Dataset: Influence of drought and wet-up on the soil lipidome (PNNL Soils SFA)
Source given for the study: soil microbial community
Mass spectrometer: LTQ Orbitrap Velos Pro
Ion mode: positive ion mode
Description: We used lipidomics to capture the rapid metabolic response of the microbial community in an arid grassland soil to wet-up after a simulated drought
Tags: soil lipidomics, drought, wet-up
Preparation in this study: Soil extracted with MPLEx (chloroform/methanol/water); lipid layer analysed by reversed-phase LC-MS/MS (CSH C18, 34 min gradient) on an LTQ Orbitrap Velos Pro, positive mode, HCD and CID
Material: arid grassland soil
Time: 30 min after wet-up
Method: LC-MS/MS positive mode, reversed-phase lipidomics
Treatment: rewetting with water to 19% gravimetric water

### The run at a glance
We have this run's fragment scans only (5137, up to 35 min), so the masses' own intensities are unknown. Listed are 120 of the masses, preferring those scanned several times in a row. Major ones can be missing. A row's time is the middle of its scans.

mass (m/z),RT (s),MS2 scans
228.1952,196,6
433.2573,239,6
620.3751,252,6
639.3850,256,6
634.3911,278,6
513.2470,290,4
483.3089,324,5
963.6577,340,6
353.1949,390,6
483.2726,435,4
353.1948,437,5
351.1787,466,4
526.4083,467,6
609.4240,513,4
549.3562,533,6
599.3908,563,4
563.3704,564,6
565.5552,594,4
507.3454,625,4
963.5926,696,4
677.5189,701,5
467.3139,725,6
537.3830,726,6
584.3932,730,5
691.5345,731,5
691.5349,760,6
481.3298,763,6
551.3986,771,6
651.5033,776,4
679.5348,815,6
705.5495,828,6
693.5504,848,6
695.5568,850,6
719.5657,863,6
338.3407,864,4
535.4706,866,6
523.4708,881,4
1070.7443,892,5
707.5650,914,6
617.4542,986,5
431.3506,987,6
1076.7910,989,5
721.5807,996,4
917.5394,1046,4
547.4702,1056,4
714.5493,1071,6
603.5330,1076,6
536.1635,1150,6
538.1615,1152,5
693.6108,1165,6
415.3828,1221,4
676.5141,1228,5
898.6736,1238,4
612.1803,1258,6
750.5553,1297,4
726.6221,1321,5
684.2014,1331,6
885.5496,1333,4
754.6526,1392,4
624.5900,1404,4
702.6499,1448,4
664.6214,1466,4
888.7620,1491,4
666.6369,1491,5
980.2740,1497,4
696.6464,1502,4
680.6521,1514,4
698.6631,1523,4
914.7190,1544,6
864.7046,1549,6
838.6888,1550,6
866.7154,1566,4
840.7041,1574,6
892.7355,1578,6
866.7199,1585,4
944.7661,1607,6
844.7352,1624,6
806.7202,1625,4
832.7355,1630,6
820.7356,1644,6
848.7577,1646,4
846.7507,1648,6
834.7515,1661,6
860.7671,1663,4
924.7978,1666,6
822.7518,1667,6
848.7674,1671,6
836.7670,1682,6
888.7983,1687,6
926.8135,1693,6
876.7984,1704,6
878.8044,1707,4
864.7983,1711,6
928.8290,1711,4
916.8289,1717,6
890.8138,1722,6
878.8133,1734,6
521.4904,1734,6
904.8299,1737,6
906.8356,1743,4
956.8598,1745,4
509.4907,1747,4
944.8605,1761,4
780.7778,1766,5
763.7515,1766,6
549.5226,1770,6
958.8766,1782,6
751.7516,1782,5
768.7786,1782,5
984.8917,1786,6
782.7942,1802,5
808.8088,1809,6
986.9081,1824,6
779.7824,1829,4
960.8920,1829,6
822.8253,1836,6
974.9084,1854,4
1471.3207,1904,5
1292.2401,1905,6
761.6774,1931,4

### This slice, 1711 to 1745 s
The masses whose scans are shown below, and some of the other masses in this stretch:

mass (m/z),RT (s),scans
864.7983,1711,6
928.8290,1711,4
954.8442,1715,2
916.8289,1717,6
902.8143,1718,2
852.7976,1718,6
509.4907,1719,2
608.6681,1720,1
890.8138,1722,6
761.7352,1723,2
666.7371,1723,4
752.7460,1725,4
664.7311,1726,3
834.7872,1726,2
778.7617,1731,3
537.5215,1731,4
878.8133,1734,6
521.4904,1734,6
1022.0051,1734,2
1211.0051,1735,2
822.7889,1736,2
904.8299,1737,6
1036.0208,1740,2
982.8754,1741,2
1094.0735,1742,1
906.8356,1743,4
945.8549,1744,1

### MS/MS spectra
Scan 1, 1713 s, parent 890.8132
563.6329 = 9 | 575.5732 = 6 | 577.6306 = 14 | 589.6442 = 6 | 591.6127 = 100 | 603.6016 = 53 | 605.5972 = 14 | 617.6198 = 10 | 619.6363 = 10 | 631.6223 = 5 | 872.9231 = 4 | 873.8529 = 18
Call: Composition C56H108NO6+; not identified further. This scan alone may not settle the call.

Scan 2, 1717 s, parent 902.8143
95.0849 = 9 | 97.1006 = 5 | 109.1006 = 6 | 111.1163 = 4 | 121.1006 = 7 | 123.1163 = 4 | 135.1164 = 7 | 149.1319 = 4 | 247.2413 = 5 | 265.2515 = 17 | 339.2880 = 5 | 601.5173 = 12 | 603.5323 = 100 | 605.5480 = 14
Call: Level 3: TG 54:3 | C57H104O6 | [M+NH4]+.
Fragment ions:
  605.5480 = C39H73O4+
  603.5323 = C39H71O4+
  601.5173 = C39H69O4+
  339.2880 = C21H39O3+
  265.2515 = C18H33O+
  247.2413 = C18H31+
  135.1164 = C10H15+
  121.1006 = C9H13+
  109.1006 = C8H13+
  97.1006 = C7H13+
  95.0849 = C7H11+

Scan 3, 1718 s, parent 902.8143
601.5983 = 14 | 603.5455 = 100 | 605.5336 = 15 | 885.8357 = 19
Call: Composition C57H108NO6+; not identified further.

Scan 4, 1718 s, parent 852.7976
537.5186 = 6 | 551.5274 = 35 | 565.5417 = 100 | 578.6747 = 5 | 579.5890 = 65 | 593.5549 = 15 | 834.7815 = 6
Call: Composition C53H106NO6+; not identified further. Estimated probability 0.90. Class: Glycerolipids.

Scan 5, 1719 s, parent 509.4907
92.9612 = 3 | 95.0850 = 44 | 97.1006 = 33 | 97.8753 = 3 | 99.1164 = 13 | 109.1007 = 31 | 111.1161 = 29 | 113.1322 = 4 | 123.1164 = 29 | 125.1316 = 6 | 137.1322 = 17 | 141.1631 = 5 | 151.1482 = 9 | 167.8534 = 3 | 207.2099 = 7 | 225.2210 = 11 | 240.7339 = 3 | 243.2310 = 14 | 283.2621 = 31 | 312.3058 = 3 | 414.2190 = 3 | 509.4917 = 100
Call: Tentative composition C33H65O3+. Estimated probability 0.66.
Fragment ions:
  509.4917 = C33H65O3+ (precursor)
  283.2621 = C18H35O2+
  243.2310 = C15H31O2+
  225.2210 = C15H29O+
  207.2099 = C15H27+
  151.1482 = C11H19+
  141.1631 = C10H21+
  137.1322 = C10H17+
  125.1316 = C9H17+
  123.1164 = C9H15+
  113.1322 = C8H17+
  111.1161 = C8H15+
  109.1007 = C8H13+
  99.1164 = C7H15+
  97.1006 = C7H13+
  95.0850 = C7H11+

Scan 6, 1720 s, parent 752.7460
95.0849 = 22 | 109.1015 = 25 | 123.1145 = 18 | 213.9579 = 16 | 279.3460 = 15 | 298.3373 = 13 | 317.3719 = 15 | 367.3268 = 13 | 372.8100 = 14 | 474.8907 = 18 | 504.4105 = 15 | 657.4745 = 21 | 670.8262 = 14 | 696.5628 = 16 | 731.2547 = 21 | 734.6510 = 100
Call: Tentative composition C48H98NO4+.

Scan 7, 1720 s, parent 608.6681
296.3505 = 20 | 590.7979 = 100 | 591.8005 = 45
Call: Reads as inorganic or metal-containing ion. Estimated probability 0.80.

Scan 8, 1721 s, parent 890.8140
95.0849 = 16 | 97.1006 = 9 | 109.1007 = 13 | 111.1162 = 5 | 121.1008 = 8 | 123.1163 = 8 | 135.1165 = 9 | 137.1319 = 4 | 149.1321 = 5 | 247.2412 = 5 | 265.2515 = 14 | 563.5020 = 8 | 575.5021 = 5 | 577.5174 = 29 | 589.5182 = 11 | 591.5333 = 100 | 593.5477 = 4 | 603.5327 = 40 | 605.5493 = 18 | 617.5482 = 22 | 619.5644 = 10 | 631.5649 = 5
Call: Lipid: TG 53:2 (C56H104O6, [M+NH4]+).
Fragment ions:
  631.5649 = C41H75O4+
  619.5644 = C40H75O4+
  617.5482 = C40H73O4+
  605.5493 = C39H73O4+
  603.5327 = C39H71O4+
  593.5477 = C38H73O4+
  591.5333 = C38H71O4+
  589.5182 = C38H69O4+
  577.5174 = C37H69O4+
  575.5021 = C37H67O4+
  563.5020 = C36H67O4+
  265.2515 = C18H33O+
  247.2412 = C18H31+
  149.1321 = C11H17+
  135.1165 = C10H15+
  123.1163 = C9H15+
  121.1008 = C9H13+
  111.1162 = C8H15+
  109.1007 = C8H13+
  97.1006 = C7H13+
  95.0849 = C7H11+

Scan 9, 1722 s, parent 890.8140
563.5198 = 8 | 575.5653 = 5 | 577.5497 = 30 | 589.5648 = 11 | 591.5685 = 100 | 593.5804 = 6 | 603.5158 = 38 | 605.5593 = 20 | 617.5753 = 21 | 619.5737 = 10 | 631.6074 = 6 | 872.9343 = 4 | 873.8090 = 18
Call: Composition C56H108NO6+; not identified further. Estimated probability 0.92. Class: Glycerolipids.
Fragment ions:
  873.8090 = C56H107NO5+•
  617.5753 = C40H75NO3+•
  591.5685 = C39H75O3+

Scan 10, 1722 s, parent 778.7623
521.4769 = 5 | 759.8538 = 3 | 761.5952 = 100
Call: Tentative composition C50H100NO4+. This scan alone may not settle the call. Much of the strong signal is not assigned to this ion.

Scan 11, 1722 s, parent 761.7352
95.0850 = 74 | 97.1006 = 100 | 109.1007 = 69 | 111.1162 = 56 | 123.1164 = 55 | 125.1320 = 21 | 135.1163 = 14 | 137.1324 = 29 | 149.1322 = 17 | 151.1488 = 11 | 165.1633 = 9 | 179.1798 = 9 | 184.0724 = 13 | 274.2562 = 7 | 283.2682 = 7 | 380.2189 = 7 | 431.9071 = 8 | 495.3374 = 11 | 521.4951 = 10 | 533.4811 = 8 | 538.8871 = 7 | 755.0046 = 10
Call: Tentative composition C50H97O4+.
Fragment ions:
  165.1633 = C12H21+
  149.1322 = C11H17+
  137.1324 = C10H17+
  135.1163 = C10H15+
  125.1320 = C9H17+
  123.1164 = C9H15+
  111.1162 = C8H15+
  109.1007 = C8H13+
  97.1006 = C7H13+
  95.0850 = C7H11+

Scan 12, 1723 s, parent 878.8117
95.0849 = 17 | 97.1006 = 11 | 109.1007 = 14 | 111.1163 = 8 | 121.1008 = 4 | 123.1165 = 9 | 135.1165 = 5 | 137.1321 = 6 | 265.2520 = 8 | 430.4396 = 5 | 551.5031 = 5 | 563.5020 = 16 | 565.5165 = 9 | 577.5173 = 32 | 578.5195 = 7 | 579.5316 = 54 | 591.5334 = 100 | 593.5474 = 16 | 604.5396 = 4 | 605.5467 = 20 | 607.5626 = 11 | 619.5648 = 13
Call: Level 3: TG 52:1 | C55H104O6 | [M+NH4]+.
Fragment ions:
  619.5648 = C40H75O4+
  607.5626 = C39H75O4+
  605.5467 = C39H73O4+
  593.5474 = C38H73O4+
  591.5334 = C38H71O4+
  579.5316 = C37H71O4+
  577.5173 = C37H69O4+
  565.5165 = C36H69O4+
  563.5020 = C36H67O4+
  551.5031 = C35H67O4+
  430.4396 = C30H56N+
  265.2520 = C18H33O+
  137.1321 = C10H17+
  135.1165 = C10H15+
  123.1165 = C9H15+
  121.1008 = C9H13+
  111.1163 = C8H15+
  109.1007 = C8H13+
  97.1006 = C7H13+
  95.0849 = C7H11+

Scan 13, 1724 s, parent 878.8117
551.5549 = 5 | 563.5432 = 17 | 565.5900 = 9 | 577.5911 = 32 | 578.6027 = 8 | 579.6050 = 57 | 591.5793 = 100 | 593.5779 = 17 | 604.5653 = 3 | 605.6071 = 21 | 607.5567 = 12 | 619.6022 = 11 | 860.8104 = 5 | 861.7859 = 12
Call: Tentative composition C55H108NO6+.

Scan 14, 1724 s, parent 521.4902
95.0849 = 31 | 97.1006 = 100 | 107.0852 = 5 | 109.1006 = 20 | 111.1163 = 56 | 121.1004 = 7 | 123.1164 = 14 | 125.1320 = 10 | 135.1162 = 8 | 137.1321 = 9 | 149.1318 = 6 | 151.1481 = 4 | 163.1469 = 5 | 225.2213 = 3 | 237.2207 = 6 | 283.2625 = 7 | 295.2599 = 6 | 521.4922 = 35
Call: Tentative formulas, best first: C34H65O3+, score 0.86. Assuming C34H65O3+: fragment formulas: 283.2625 C18H35O2+, 237.2207 C16H29O+, 163.1469 C12H19+, 151.1481 C11H19+, 149.1318 C11H17+, 137.1321 C10H17+, 135.1162 C10H15+, 125.1320 C9H17+, 123.1164 C9H15+, 121.1004 C9H13+, 111.1163 C8H15+, 109.1006 C8H13+, 107.0852 C8H11+, 97.1006 C7H13+, 95.0849 C7H11+. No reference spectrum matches.

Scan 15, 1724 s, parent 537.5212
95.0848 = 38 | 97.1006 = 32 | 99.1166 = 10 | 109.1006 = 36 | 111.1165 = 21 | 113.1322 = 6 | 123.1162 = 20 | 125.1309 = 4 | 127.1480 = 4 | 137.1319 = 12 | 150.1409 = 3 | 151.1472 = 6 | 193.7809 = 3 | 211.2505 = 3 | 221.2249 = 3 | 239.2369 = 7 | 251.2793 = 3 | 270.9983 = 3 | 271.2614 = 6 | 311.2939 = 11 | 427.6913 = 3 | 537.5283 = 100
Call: Tentative formulas, best first: C35H69O3+, score 0.81. Top candidate: [M+H]+ of C35H68O3. Assuming C35H69O3+: assigned product ions: 311.2939 C20H39O2+, 271.2614 C17H35O2+, 239.2369 C16H31O+, 221.2249 C16H29+, 151.1472 C11H19+, 137.1319 C10H17+, 127.1480 C9H19+, 123.1162 C9H15+, 113.1322 C8H17+, 111.1165 C8H15+, 109.1006 C8H13+, 99.1166 C7H15+, 97.1006 C7H13+, 95.0848 C7H11+. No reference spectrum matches.

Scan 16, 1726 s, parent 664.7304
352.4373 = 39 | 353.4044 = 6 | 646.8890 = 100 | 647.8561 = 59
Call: Reads as inorganic or metal-containing ion. Estimated probability 0.80.

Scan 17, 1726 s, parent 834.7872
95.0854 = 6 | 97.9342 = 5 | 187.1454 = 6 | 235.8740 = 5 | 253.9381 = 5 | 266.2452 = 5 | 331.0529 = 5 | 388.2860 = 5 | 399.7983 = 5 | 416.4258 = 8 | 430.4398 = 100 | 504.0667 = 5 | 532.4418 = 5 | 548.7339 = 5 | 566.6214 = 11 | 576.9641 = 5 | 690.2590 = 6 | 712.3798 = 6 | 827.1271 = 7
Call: Tentative composition C53H104NO5+. Estimated probability 0.85.
Fragment ions:
  566.6214 = C38H80NO+
  430.4398 = C30H56N+
  416.4258 = C29H54N+
  95.0854 = C7H11+

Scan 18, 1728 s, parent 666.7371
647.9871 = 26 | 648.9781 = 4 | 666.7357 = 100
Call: Reads as inorganic or metal-containing ion. This scan alone may not settle the call. Estimated probability 0.78.

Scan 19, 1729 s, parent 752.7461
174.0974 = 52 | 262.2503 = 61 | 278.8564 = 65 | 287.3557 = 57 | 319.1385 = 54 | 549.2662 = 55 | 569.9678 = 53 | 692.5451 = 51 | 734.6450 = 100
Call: Tentative composition C48H98NO4+. This scan alone may not settle the call.

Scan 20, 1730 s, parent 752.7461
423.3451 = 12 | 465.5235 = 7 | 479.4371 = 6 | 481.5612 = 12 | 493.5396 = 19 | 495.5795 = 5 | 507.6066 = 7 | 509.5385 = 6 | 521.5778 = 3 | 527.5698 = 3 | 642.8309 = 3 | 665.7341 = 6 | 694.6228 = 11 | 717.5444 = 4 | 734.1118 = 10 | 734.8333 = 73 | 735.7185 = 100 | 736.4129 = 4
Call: Tentative composition C48H98NO4+.

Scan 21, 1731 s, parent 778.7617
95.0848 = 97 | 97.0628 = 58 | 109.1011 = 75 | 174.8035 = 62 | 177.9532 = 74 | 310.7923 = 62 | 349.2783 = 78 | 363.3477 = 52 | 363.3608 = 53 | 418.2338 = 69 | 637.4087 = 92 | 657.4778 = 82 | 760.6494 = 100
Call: Tentative composition C50H100NO4+.

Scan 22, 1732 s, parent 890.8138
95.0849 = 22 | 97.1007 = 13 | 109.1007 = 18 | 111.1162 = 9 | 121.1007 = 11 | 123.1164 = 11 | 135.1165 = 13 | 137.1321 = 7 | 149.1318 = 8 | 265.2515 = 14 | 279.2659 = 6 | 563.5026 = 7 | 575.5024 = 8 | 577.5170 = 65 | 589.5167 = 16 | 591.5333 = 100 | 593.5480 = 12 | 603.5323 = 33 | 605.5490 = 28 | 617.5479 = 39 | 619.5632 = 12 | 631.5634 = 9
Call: Level 3: TG 53:2 | C56H104O6 | [M+NH4]+.
Fragment ions:
  631.5634 = C41H75O4+
  619.5632 = C40H75O4+
  617.5479 = C40H73O4+
  605.5490 = C39H73O4+
  603.5323 = C39H71O4+
  593.5480 = C38H73O4+
  591.5333 = C38H71O4+
  589.5167 = C38H69O4+
  577.5170 = C37H69O4+
  575.5024 = C37H67O4+
  563.5026 = C36H67O4+
  279.2659 = C19H35O+
  265.2515 = C18H33O+
  149.1318 = C11H17+
  137.1321 = C10H17+
  135.1165 = C10H15+
  123.1164 = C9H15+
  121.1007 = C9H13+
  111.1162 = C8H15+
  109.1007 = C8H13+
  97.1007 = C7H13+
  95.0849 = C7H11+

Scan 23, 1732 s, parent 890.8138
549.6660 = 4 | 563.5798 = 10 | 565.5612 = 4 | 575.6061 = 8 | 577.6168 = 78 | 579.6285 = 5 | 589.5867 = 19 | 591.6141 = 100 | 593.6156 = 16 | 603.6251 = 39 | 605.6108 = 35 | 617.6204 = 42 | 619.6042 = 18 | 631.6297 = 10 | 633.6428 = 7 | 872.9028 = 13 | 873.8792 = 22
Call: Tentative composition C56H108NO6+.

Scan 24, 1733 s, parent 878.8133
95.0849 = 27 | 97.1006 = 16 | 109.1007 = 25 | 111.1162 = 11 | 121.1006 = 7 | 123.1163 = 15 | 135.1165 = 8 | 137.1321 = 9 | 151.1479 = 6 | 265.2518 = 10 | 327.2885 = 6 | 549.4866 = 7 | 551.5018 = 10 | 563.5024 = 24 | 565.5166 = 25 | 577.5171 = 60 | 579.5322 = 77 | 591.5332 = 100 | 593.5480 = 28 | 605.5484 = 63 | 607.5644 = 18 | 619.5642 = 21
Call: Lipid: TG 52:1 (C55H104O6, [M+NH4]+).
Fragment ions:
  619.5642 = C40H75O4+
  607.5644 = C39H75O4+
  605.5484 = C39H73O4+
  593.5480 = C38H73O4+
  591.5332 = C38H71O4+
  579.5322 = C37H71O4+
  577.5171 = C37H69O4+
  565.5166 = C36H69O4+
  563.5024 = C36H67O4+
  551.5018 = C35H67O4+
  549.4866 = C35H65O4+
  327.2885 = C20H39O3+
  265.2518 = C18H33O+
  151.1479 = C11H19+
  137.1321 = C10H17+
  135.1165 = C10H15+
  123.1163 = C9H15+
  121.1006 = C9H13+
  111.1162 = C8H15+
  109.1007 = C8H13+
  97.1006 = C7H13+
  95.0849 = C7H11+

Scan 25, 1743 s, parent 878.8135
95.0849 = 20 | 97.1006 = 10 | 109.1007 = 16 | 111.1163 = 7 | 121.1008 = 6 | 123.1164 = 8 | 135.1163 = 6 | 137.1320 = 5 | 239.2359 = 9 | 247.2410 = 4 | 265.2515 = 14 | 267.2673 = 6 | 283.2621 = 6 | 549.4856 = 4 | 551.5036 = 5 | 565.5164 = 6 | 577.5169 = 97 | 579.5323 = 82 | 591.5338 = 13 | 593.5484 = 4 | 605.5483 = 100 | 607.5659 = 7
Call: triacylglycerol; TG 52:1; C55H104O6; [M+NH4]+. Sum composition; the individual chains are not resolved.
Fragment ions:
  607.5659 = C39H75O4+
  605.5483 = C39H73O4+
  593.5484 = C38H73O4+
  591.5338 = C38H71O4+
  579.5323 = C37H71O4+
  577.5169 = C37H69O4+
  565.5164 = C36H69O4+
  551.5036 = C35H67O4+
  549.4856 = C35H65O4+
  283.2621 = C18H35O2+
  267.2673 = C18H35O+
  265.2515 = C18H33O+
  247.2410 = C18H31+
  239.2359 = C16H31O+
  137.1320 = C10H17+
  135.1163 = C10H15+
  123.1164 = C9H15+
  121.1008 = C9H13+
  111.1163 = C8H15+
  109.1007 = C8H13+
  97.1006 = C7H13+
  95.0849 = C7H11+

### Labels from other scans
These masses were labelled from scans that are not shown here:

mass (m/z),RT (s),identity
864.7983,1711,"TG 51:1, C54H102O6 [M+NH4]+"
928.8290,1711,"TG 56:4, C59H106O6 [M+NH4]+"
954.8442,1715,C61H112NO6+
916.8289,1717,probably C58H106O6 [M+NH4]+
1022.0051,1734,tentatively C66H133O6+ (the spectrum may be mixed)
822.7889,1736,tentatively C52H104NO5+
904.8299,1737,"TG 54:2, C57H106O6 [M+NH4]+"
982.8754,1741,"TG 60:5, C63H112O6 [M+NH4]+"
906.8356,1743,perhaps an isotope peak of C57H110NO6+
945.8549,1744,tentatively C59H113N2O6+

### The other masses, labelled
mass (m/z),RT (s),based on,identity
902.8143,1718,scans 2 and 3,"TG 54:3, C57H104O6 [M+NH4]+"
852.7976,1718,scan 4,C53H106NO6+
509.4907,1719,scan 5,tentatively C33H65O3+
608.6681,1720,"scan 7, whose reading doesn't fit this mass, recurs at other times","unknown (perhaps background, or a peak's tail)"
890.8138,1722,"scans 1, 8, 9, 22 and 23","TG 53:2, C56H104O6 [M+NH4]+"
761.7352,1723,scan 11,tentatively C50H97O4+
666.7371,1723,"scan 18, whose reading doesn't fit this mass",unknown
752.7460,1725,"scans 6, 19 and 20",tentatively C48H98NO4+
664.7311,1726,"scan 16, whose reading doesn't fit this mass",unknown
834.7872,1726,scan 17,tentatively C53H104NO5+
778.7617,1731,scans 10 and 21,tentatively C50H100NO4+ (the spectrum may be mixed)
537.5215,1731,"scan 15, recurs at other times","unknown (perhaps background, or a peak's tail)"
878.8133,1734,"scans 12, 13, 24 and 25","TG 52:1, C55H104O6 [M+NH4]+"
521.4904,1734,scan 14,unknown
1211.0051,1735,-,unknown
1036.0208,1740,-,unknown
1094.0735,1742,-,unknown